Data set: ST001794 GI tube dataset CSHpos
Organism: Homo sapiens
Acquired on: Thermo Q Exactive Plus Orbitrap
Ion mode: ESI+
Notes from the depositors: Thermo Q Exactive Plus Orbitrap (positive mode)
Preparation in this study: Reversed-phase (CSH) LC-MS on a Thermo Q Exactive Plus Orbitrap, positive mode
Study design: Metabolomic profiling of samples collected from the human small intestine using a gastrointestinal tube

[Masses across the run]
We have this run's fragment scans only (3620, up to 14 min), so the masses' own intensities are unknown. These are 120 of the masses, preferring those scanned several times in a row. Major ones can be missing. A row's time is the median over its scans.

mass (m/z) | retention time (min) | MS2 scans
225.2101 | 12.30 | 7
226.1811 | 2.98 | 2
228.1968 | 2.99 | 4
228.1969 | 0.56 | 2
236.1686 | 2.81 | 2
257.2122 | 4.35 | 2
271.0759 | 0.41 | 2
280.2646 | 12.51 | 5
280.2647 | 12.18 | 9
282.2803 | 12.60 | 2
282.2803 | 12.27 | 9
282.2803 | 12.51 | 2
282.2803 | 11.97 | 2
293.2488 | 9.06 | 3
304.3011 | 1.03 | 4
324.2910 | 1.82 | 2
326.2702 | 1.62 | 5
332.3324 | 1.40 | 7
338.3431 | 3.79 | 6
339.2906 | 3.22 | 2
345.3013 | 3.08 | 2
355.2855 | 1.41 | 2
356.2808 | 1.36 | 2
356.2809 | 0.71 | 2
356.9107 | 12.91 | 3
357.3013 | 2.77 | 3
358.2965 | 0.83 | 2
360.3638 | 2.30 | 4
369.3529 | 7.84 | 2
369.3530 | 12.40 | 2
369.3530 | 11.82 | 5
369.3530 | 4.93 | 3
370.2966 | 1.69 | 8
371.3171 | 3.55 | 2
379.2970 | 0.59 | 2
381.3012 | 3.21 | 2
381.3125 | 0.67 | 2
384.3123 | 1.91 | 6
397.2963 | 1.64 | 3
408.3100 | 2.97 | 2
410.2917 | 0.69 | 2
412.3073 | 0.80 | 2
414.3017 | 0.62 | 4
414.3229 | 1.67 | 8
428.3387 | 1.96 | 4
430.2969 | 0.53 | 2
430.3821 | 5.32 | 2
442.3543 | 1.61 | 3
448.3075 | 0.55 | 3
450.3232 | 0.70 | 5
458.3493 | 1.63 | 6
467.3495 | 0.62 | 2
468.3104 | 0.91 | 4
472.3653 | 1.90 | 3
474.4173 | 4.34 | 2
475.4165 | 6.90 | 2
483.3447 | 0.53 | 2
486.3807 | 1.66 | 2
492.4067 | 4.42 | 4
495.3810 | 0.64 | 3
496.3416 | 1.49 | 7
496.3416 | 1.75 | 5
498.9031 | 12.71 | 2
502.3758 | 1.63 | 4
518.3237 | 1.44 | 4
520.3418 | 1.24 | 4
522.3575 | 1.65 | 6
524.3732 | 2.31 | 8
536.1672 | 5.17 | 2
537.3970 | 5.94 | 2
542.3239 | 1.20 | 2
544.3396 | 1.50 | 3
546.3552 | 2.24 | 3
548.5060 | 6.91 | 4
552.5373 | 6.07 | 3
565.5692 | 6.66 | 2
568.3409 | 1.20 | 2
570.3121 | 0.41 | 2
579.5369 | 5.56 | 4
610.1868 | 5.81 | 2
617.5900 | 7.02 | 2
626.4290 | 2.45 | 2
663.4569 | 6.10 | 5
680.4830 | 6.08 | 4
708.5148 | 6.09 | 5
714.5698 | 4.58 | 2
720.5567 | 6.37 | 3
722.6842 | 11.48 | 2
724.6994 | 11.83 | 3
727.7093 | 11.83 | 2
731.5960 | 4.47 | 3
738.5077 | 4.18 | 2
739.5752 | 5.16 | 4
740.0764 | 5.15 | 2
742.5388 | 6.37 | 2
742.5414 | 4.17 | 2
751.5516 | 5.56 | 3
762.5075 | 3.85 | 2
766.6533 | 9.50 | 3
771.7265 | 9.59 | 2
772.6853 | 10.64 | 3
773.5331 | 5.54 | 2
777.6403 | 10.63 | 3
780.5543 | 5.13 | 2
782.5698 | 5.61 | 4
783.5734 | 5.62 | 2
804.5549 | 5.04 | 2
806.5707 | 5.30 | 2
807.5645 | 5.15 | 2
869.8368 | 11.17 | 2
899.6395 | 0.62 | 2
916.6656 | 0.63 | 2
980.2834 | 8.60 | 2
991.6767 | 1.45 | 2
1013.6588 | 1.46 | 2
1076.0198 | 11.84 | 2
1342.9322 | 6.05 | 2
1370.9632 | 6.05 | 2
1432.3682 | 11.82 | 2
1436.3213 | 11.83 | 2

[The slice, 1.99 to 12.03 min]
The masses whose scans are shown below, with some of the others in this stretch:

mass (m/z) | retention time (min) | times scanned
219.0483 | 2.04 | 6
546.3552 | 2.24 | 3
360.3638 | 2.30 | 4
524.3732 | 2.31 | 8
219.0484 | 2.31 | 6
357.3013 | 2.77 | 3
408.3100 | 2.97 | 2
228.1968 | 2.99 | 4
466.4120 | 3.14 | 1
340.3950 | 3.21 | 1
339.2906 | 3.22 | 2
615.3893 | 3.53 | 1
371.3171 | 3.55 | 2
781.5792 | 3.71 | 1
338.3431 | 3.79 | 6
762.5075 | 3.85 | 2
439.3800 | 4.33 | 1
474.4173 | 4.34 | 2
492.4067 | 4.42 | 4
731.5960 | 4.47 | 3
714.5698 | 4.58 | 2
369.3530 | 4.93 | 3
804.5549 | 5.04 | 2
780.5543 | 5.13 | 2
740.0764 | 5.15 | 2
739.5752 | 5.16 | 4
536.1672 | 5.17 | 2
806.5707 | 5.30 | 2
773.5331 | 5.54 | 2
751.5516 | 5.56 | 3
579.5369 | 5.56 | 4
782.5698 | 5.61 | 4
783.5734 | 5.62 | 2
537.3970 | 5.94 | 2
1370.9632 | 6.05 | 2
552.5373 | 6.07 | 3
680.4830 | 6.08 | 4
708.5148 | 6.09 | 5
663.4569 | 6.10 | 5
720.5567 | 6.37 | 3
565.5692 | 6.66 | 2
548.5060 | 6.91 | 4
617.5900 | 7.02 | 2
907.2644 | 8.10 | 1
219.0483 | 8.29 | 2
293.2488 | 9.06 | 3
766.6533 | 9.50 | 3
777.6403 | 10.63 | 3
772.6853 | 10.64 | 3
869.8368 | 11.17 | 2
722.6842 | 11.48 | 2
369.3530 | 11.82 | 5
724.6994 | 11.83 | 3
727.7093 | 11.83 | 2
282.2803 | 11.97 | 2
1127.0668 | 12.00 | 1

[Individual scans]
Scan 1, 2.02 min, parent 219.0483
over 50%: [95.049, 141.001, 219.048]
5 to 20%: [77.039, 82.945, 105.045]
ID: Ion formula C12H11O2S+; adduct and structure open. Confidence 1.00. Class: Benzene and substituted derivatives.
Fragment ions:
  m/z 219.048 precursor
  m/z 141.001 C6H5O2S+ (C6H6 lost)
  m/z 95.049 C6H7O+
  m/z 77.039 C6H5+

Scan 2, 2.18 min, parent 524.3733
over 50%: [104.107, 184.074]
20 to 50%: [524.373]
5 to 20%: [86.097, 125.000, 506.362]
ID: LPC 18:0, C26H54NO7P, [M+H]+; lysophosphatidylcholine by its class-specific fragments.
Fragment ions:
  m/z 524.373 precursor
  m/z 506.362 C26H53NO6P+ (H2O lost)
  m/z 184.074 C5H15NO4P+
  m/z 125.000 C2H6O4P+
  m/z 104.107 C5H14NO+
  m/z 86.097 C5H12N+

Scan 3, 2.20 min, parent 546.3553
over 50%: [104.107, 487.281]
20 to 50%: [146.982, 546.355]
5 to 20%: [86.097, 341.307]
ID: Appears at about the same time as scan 2, and together they fit one molecule, C26H54NO7P, as [M+H]+ there and [M+Na]+ here. LPC 18:0, C26H54NO7P, [M+Na]+ (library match). (lysophosphatidylcholine).
Fragment ions:
  m/z 546.355 precursor
  m/z 487.281 C23H45NaO7P+ (C3H9N lost)
  m/z 341.307 C21H41O3+
  m/z 146.982 C2H5NaO4P+
  m/z 104.107 C5H14NO+
  m/z 86.097 C5H12N+

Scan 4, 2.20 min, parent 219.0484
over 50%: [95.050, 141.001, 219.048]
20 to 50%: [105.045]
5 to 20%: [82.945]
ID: Ion formula C12H11O2S+; adduct and structure open. Confidence 1.00. Class: Benzene and substituted derivatives.
Fragment ions:
  m/z 219.048 precursor
  m/z 141.001 C6H5O2S+ (C6H6 lost)
  m/z 95.050 C6H7O+

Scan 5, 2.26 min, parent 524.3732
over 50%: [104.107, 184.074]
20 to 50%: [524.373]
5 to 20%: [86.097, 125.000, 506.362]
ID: Fragments are those of a lysophosphatidylcholine. Mass fits LPC 18:0, C26H54NO7P, as [M+H]+.
Fragment ions:
  m/z 524.373 precursor
  m/z 506.362 C26H53NO6P+ (H2O lost)
  m/z 184.074 C5H15NO4P+
  m/z 125.000 C2H6O4P+
  m/z 104.107 C5H14NO+
  m/z 86.097 C5H12N+

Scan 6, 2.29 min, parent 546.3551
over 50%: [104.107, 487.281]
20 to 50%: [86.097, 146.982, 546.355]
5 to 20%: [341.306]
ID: Elutes with scan 2, and the two masses fit one molecule, C26H54NO7P, as [M+H]+ there and [M+Na]+ here. LPC 18:0, C26H54NO7P, [M+Na]+ (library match). The spectrum gives chain length, not branching or attachment site. Belongs to lysophosphatidylcholine.
Fragment ions:
  m/z 546.355 precursor
  m/z 487.281 C23H45NaO7P+ (C3H9N lost)
  m/z 341.306 C21H41O3+
  m/z 146.982 C2H5NaO4P+
  m/z 104.107 C5H14NO+
  m/z 86.097 C5H12N+

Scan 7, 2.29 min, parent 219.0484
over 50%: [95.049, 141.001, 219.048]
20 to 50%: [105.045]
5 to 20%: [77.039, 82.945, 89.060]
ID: Ion formula C12H11O2S+; adduct and structure open. Confidence 1.00. Class: Benzene and substituted derivatives.
Fragment ions:
  m/z 219.048 precursor
  m/z 141.001 C6H5O2S+ (C6H6 lost)
  m/z 95.049 C6H7O+
  m/z 77.039 C6H5+

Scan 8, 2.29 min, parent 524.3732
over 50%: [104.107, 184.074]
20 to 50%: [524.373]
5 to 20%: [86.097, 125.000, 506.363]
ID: LPC 18:0, C26H54NO7P, [M+H]+; lysophosphatidylcholine by its class-specific fragments.
Fragment ions:
  m/z 524.373 precursor
  m/z 506.363 C26H53NO6P+ (H2O lost)
  m/z 184.074 C5H15NO4P+
  m/z 125.000 C2H6O4P+
  m/z 104.107 C5H14NO+
  m/z 86.097 C5H12N+

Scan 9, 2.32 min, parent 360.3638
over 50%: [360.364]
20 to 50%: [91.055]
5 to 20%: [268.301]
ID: Cetalkonium, CCCCCCCCCCCCCCCC[N+](C)(C)Cc1ccccc1 or a close isomer (C25H46N, [M]+). Confidence 0.91. Class: Benzene and substituted derivatives.
Fragment ions:
  m/z 360.364 precursor
  m/z 268.301 C18H38N+ (C7H8 lost)
  m/z 91.055 C7H7+

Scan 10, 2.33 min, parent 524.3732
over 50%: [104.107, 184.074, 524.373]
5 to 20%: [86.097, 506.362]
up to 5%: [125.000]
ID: Lipid: LPC 18:0 (C26H54NO7P, [M+H]+). Branching and the place of the chain on the backbone are not determined.
Fragment ions:
  m/z 524.373 precursor
  m/z 506.362 C26H53NO6P+ (H2O lost)
  m/z 184.074 C5H15NO4P+
  m/z 125.000 C2H6O4P+
  m/z 104.107 C5H14NO+
  m/z 86.097 C5H12N+

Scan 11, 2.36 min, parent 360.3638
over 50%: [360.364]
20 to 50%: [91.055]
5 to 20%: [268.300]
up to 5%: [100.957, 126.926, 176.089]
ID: Cetalkonium, CCCCCCCCCCCCCCCC[N+](C)(C)Cc1ccccc1 or a close isomer (C25H46N, [M]+). Confidence 0.90. Class: Benzene and substituted derivatives.
Fragment ions:
  m/z 360.364 precursor
  m/z 268.300 C18H38N+ (C7H8 lost)
  m/z 91.055 C7H7+

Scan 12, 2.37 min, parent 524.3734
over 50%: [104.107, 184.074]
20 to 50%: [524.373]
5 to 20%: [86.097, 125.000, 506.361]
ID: Level 3: LPC 18:0 | C26H54NO7P | [M+H]+.
Fragment ions:
  m/z 524.373 precursor
  m/z 506.361 C26H53NO6P+ (H2O lost)
  m/z 184.074 C5H15NO4P+
  m/z 125.000 C2H6O4P+
  m/z 104.107 C5H14NO+
  m/z 86.097 C5H12N+

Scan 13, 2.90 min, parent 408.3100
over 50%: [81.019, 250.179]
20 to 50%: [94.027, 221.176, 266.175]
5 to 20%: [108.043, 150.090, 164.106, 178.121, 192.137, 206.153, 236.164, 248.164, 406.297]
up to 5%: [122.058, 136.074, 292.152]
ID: Formula candidates: C22H43NNaO4+, score 0.08. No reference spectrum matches.

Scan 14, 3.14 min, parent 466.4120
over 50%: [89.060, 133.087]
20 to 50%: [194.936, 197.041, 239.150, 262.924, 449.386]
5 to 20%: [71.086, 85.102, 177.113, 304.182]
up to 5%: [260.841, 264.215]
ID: Ion C25H56NO6+, likely [M+NH4]+ of C25H52O6; structure open. Confidence 0.93. Class: Organooxygen compounds. A better scan would help confirm this.
Candidates for C25H52O6 [M+NH4]+, with the chance of each:
  0.48 CCCCCCCCCCCCCCCOCCOCCOCCOCCOCCO
  0.52 not listed
Fragment ions:
  m/z 449.386 C25H53O6+ (NH3 lost)
  m/z 239.150 C10H23O6+
  m/z 85.102 C6H13+
  m/z 71.086 C5H11+

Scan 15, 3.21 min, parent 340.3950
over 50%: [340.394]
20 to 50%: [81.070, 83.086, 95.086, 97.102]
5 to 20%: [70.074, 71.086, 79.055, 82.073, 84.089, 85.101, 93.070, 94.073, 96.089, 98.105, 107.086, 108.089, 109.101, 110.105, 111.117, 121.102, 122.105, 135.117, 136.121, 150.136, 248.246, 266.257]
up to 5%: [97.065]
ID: Small ions: 135.117 C10H15+, 121.102 C9H13+, 111.117 C8H15+, 109.101 C8H13+, 107.086 C8H11+, 97.102 C7H13+, 97.065 C6H9O+, 95.086 C7H11+, 93.070 C7H9+, 85.101 C6H13+, 83.086 C6H11+, 81.070 C6H9+, 79.055 C6H7+, 71.086 C5H11+. Formula candidates: C23H50N+, score 0.48. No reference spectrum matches.

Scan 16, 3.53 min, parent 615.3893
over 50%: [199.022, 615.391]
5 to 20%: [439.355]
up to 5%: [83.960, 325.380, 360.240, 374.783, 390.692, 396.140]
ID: Ion C34H56NaO8+, likely [M+Na]+ of C34H56O8; structure open. Confidence 0.88.
Fragment ions:
  m/z 615.391 precursor
  m/z 439.355 C28H48NaO2+
  m/z 199.022 C6H8NaO6+

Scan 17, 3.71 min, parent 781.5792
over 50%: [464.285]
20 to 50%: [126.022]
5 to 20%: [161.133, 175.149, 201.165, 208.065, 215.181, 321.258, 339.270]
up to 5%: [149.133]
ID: Ion C44H81N2O7S+, likely [M+NH4]+ of C44H77NO7S; structure open. Confidence 0.76.
Candidates for C44H77NO7S [M+NH4]+, with the chance of each:
  0.45 CCCCCCCCC=CCCCCCCCC(=O)OC1CCC2(C)C(CCC3C2CC(O)C2(C)C(C(C)CCC(=O)NCCS(=O)(=O)O)CCC32)C1
  0.06 CCCCCCCCC=CCCCCCCCC(=O)OC1CCC2(C)C(C1)CC(O)C1C2CCC2(C)C(C(C)CCC(=O)NCCS(=O)(=O)O)CCC12 (in silico)
  0.49 not listed
Fragment ions:
  m/z 464.285 C26H42NO4S+
  m/z 339.270 C24H35O+
  m/z 215.181 C16H23+
  m/z 208.065 C7H14NO4S+
  m/z 201.165 C15H21+
  m/z 175.149 C13H19+
  m/z 161.133 C12H17+
  m/z 149.133 C11H17+
  m/z 126.022 C2H8NO3S+

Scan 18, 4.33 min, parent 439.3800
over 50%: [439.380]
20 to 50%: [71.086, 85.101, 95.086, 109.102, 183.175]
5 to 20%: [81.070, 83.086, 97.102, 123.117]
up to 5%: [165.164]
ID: Ion formula C27H51O4+; adduct and structure open. Confidence 0.99. Class: Glycerolipids.
Fragment ions:
  m/z 439.380 precursor
  m/z 183.175 C12H23O+
  m/z 165.164 C12H21+
  m/z 123.117 C9H15+
  m/z 109.102 C8H13+
  m/z 97.102 C7H13+
  m/z 95.086 C7H11+
  m/z 85.101 C6H13+
  m/z 83.086 C6H11+
  m/z 81.070 C6H9+
  m/z 71.086 C5H11+

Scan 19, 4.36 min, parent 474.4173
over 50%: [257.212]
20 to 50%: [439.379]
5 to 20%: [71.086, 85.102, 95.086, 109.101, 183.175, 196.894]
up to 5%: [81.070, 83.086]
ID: Lipid: DG 12:0_12:0 (C27H52O5, [M+NH4]+).
Fragment ions:
  m/z 439.379 C27H51O4+ (H2O + NH3 lost)
  m/z 257.212 C15H29O3+
  m/z 183.175 C12H23O+
  m/z 109.101 C8H13+
  m/z 95.086 C7H11+
  m/z 85.102 C6H13+
  m/z 83.086 C6H11+
  m/z 81.070 C6H9+
  m/z 71.086 C5H11+

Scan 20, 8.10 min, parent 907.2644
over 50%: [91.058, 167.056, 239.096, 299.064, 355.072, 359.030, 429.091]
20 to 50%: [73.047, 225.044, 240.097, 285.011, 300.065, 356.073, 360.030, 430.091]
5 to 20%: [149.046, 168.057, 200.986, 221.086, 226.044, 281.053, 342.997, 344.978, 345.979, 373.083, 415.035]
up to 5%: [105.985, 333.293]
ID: Likely siloxane background ion. Confidence 0.95.

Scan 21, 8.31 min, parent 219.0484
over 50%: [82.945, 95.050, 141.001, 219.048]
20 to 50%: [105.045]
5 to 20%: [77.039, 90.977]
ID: Likely Diphenylsulfone, O=S(=O)(c1ccccc1)c1ccccc1 (C12H10O2S, [M+H]+). Confidence 0.86. Class: Benzene and substituted derivatives.
Candidates for C12H10O2S [M+H]+, with the chance of each:
  0.86 Diphenylsulfone, O=S(=O)(c1ccccc1)c1ccccc1
  0.14 not listed
Fragment ions:
  m/z 219.048 precursor
  m/z 141.001 C6H5O2S+ (C6H6 lost)
  m/z 95.050 C6H7O+
  m/z 77.039 C6H5+ phenyl

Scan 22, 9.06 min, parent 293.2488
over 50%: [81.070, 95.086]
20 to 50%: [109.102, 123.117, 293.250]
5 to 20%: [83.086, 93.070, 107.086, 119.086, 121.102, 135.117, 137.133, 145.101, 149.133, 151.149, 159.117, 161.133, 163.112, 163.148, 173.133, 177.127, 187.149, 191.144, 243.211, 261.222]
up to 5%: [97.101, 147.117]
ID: Tentatively the lipid FA 18:3 methyl ester (C19H32O2, [M+H]+). Confidence 0.54.
Fragment ions:
  m/z 293.250 precursor
  m/z 261.222 C18H29O+ (CH4O lost)
  m/z 243.211 C18H27+
  m/z 191.144 C13H19O+
  m/z 177.127 C12H17O+
  m/z 163.148 C12H19+
  m/z 163.112 C11H15O+
  m/z 161.133 C12H17+
  m/z 159.117 C12H15+
  m/z 151.149 C11H19+
  m/z 149.133 C11H17+
  m/z 147.117 C11H15+
  m/z 145.101 C11H13+
  m/z 137.133 C10H17+
  m/z 135.117 C10H15+
  m/z 123.117 C9H15+
  m/z 121.102 C9H13+
  m/z 119.086 C9H11+
  m/z 109.102 C8H13+
  m/z 107.086 C8H11+
  m/z 97.101 C7H13+
  m/z 95.086 C7H11+
  m/z 93.070 C7H9+
  m/z 83.086 C6H11+
  m/z 81.070 C6H9+

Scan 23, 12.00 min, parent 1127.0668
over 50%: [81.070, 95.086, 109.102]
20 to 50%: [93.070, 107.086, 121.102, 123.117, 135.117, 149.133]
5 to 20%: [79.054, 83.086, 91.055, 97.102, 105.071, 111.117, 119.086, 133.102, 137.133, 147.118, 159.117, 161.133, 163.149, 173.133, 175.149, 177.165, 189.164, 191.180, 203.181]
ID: Tentative composition C80H136NO+. Confidence 0.62.
Candidates for C80H132O [M+NH4]+, with the chance of each:
  0.29 Dolichol-16, CC(C)=CCCC(C)=CCCC(C)=CCCC(C)=CCCC(C)=CCCC(C)=CCCC(C)=CCCC(C)=CCCC(C)=CCCC(C)=CCCC(C)=CCCC(C)=CCCC(C)=CCCC(C)=CCCC(C)=CCCC(C)CCO
  0.71 not listed
Fragment ions:
  m/z 203.181 C15H23+
  m/z 191.180 C14H23+
  m/z 189.164 C14H21+
  m/z 177.165 C13H21+
  m/z 175.149 C13H19+
  m/z 173.133 C13H17+
  m/z 163.149 C12H19+
  m/z 161.133 C12H17+
  m/z 159.117 C12H15+
  m/z 149.133 C11H17+
  m/z 147.118 C11H15+
  m/z 137.133 C10H17+
  m/z 135.117 C10H15+
  m/z 133.102 C10H13+
  m/z 123.117 C9H15+
  m/z 121.102 C9H13+
  m/z 119.086 C9H11+
  m/z 111.117 C8H15+
  m/z 109.102 C8H13+
  m/z 107.086 C8H11+
  m/z 105.071 C8H9+
  m/z 97.102 C7H13+
  m/z 95.086 C7H11+
  m/z 93.070 C7H9+
  m/z 91.055 C7H7+
  m/z 83.086 C6H11+
  m/z 81.070 C6H9+
  m/z 79.054 C6H7+

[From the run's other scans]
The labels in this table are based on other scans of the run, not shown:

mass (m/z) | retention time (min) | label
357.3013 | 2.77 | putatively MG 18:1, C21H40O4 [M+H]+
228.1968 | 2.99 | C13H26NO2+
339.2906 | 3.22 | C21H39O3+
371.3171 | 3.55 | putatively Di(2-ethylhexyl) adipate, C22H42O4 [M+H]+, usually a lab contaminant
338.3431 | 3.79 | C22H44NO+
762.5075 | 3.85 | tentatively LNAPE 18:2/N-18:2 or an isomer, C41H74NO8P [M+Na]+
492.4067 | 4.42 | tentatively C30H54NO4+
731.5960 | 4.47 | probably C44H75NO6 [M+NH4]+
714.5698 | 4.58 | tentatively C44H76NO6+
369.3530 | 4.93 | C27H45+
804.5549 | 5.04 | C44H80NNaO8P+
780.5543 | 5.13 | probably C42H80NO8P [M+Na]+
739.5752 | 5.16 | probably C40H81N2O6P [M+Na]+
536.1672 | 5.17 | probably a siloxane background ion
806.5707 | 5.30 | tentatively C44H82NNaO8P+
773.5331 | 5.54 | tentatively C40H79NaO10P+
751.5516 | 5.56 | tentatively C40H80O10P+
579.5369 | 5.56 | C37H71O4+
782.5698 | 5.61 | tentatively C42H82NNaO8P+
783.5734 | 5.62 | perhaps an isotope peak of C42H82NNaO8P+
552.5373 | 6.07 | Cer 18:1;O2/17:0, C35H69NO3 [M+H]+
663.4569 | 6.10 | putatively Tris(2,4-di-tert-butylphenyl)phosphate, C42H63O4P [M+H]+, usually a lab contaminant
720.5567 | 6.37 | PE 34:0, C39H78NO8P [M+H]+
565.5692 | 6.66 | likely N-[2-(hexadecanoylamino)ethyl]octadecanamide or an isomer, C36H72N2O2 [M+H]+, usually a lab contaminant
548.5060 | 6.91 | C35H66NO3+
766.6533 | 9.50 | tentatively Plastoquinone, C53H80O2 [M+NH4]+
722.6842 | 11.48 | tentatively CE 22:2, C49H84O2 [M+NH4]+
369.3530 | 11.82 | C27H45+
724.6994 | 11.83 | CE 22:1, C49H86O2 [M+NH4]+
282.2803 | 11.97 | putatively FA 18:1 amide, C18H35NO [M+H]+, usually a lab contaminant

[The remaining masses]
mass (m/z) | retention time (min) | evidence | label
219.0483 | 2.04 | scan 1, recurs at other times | C12H11O2S+ (perhaps background, or a peak's tail)
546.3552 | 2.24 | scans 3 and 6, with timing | probably [M+Na]+ of the molecule that gives 524.3732 (LPC 18:0)
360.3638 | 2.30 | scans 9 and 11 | Cetalkonium or an isomer, C25H46N [M]+, usually a lab contaminant
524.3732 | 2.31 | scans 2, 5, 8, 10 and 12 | LPC 18:0, C26H54NO7P [M+H]+
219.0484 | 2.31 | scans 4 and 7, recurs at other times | C12H11O2S+ (perhaps background, or a peak's tail)
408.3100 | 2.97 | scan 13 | no label
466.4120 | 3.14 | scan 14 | probably C25H52O6 [M+NH4]+
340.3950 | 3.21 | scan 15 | no label
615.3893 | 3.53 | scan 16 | probably C34H56O8 [M+Na]+
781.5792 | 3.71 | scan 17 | probably C44H77NO7S [M+NH4]+
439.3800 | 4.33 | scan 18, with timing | probably [M+H-H2O]+ of the molecule that gives 474.4173 (DG 12:0_12:0)
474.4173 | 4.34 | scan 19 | DG 12:0_12:0, C27H52O5 [M+NH4]+
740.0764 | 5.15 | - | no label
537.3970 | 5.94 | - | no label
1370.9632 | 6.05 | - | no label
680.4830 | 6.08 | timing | probably [M+NH4]+ of the molecule that gives 663.4569 (putatively Tris(2,4-di-tert-butylphenyl)phosphate), usually a lab contaminant
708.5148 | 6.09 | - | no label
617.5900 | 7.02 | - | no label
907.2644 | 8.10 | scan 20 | probably a siloxane background ion
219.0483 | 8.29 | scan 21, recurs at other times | likely Diphenylsulfone, C12H10O2S [M+H]+, usually a lab contaminant (perhaps background, or a peak's tail)
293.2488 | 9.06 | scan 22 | tentatively FA 18:3 methyl ester, C19H32O2 [M+H]+
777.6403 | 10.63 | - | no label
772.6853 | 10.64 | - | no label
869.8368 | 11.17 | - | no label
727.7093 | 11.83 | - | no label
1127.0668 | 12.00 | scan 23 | tentatively C80H136NO+

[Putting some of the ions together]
- At 2.31 min, 2 masses probably come from one molecule, LPC 18:0 (C26H54NO7P): 524.3732 [M+H]+ and 546.3552 [M+Na]+.
- At 4.34 min, 2 masses probably come from one molecule, DG 12:0_12:0 (C27H52O5): 474.4173 [M+NH4]+ and 439.3800 [M+H-H2O]+.
- At 6.10 min, 2 masses probably come from one molecule, putatively Tris(2,4-di-tert-butylphenyl)phosphate (C42H63O4P), usually a lab contaminant: 663.4569 [M+H]+ and 680.4830 [M+NH4]+.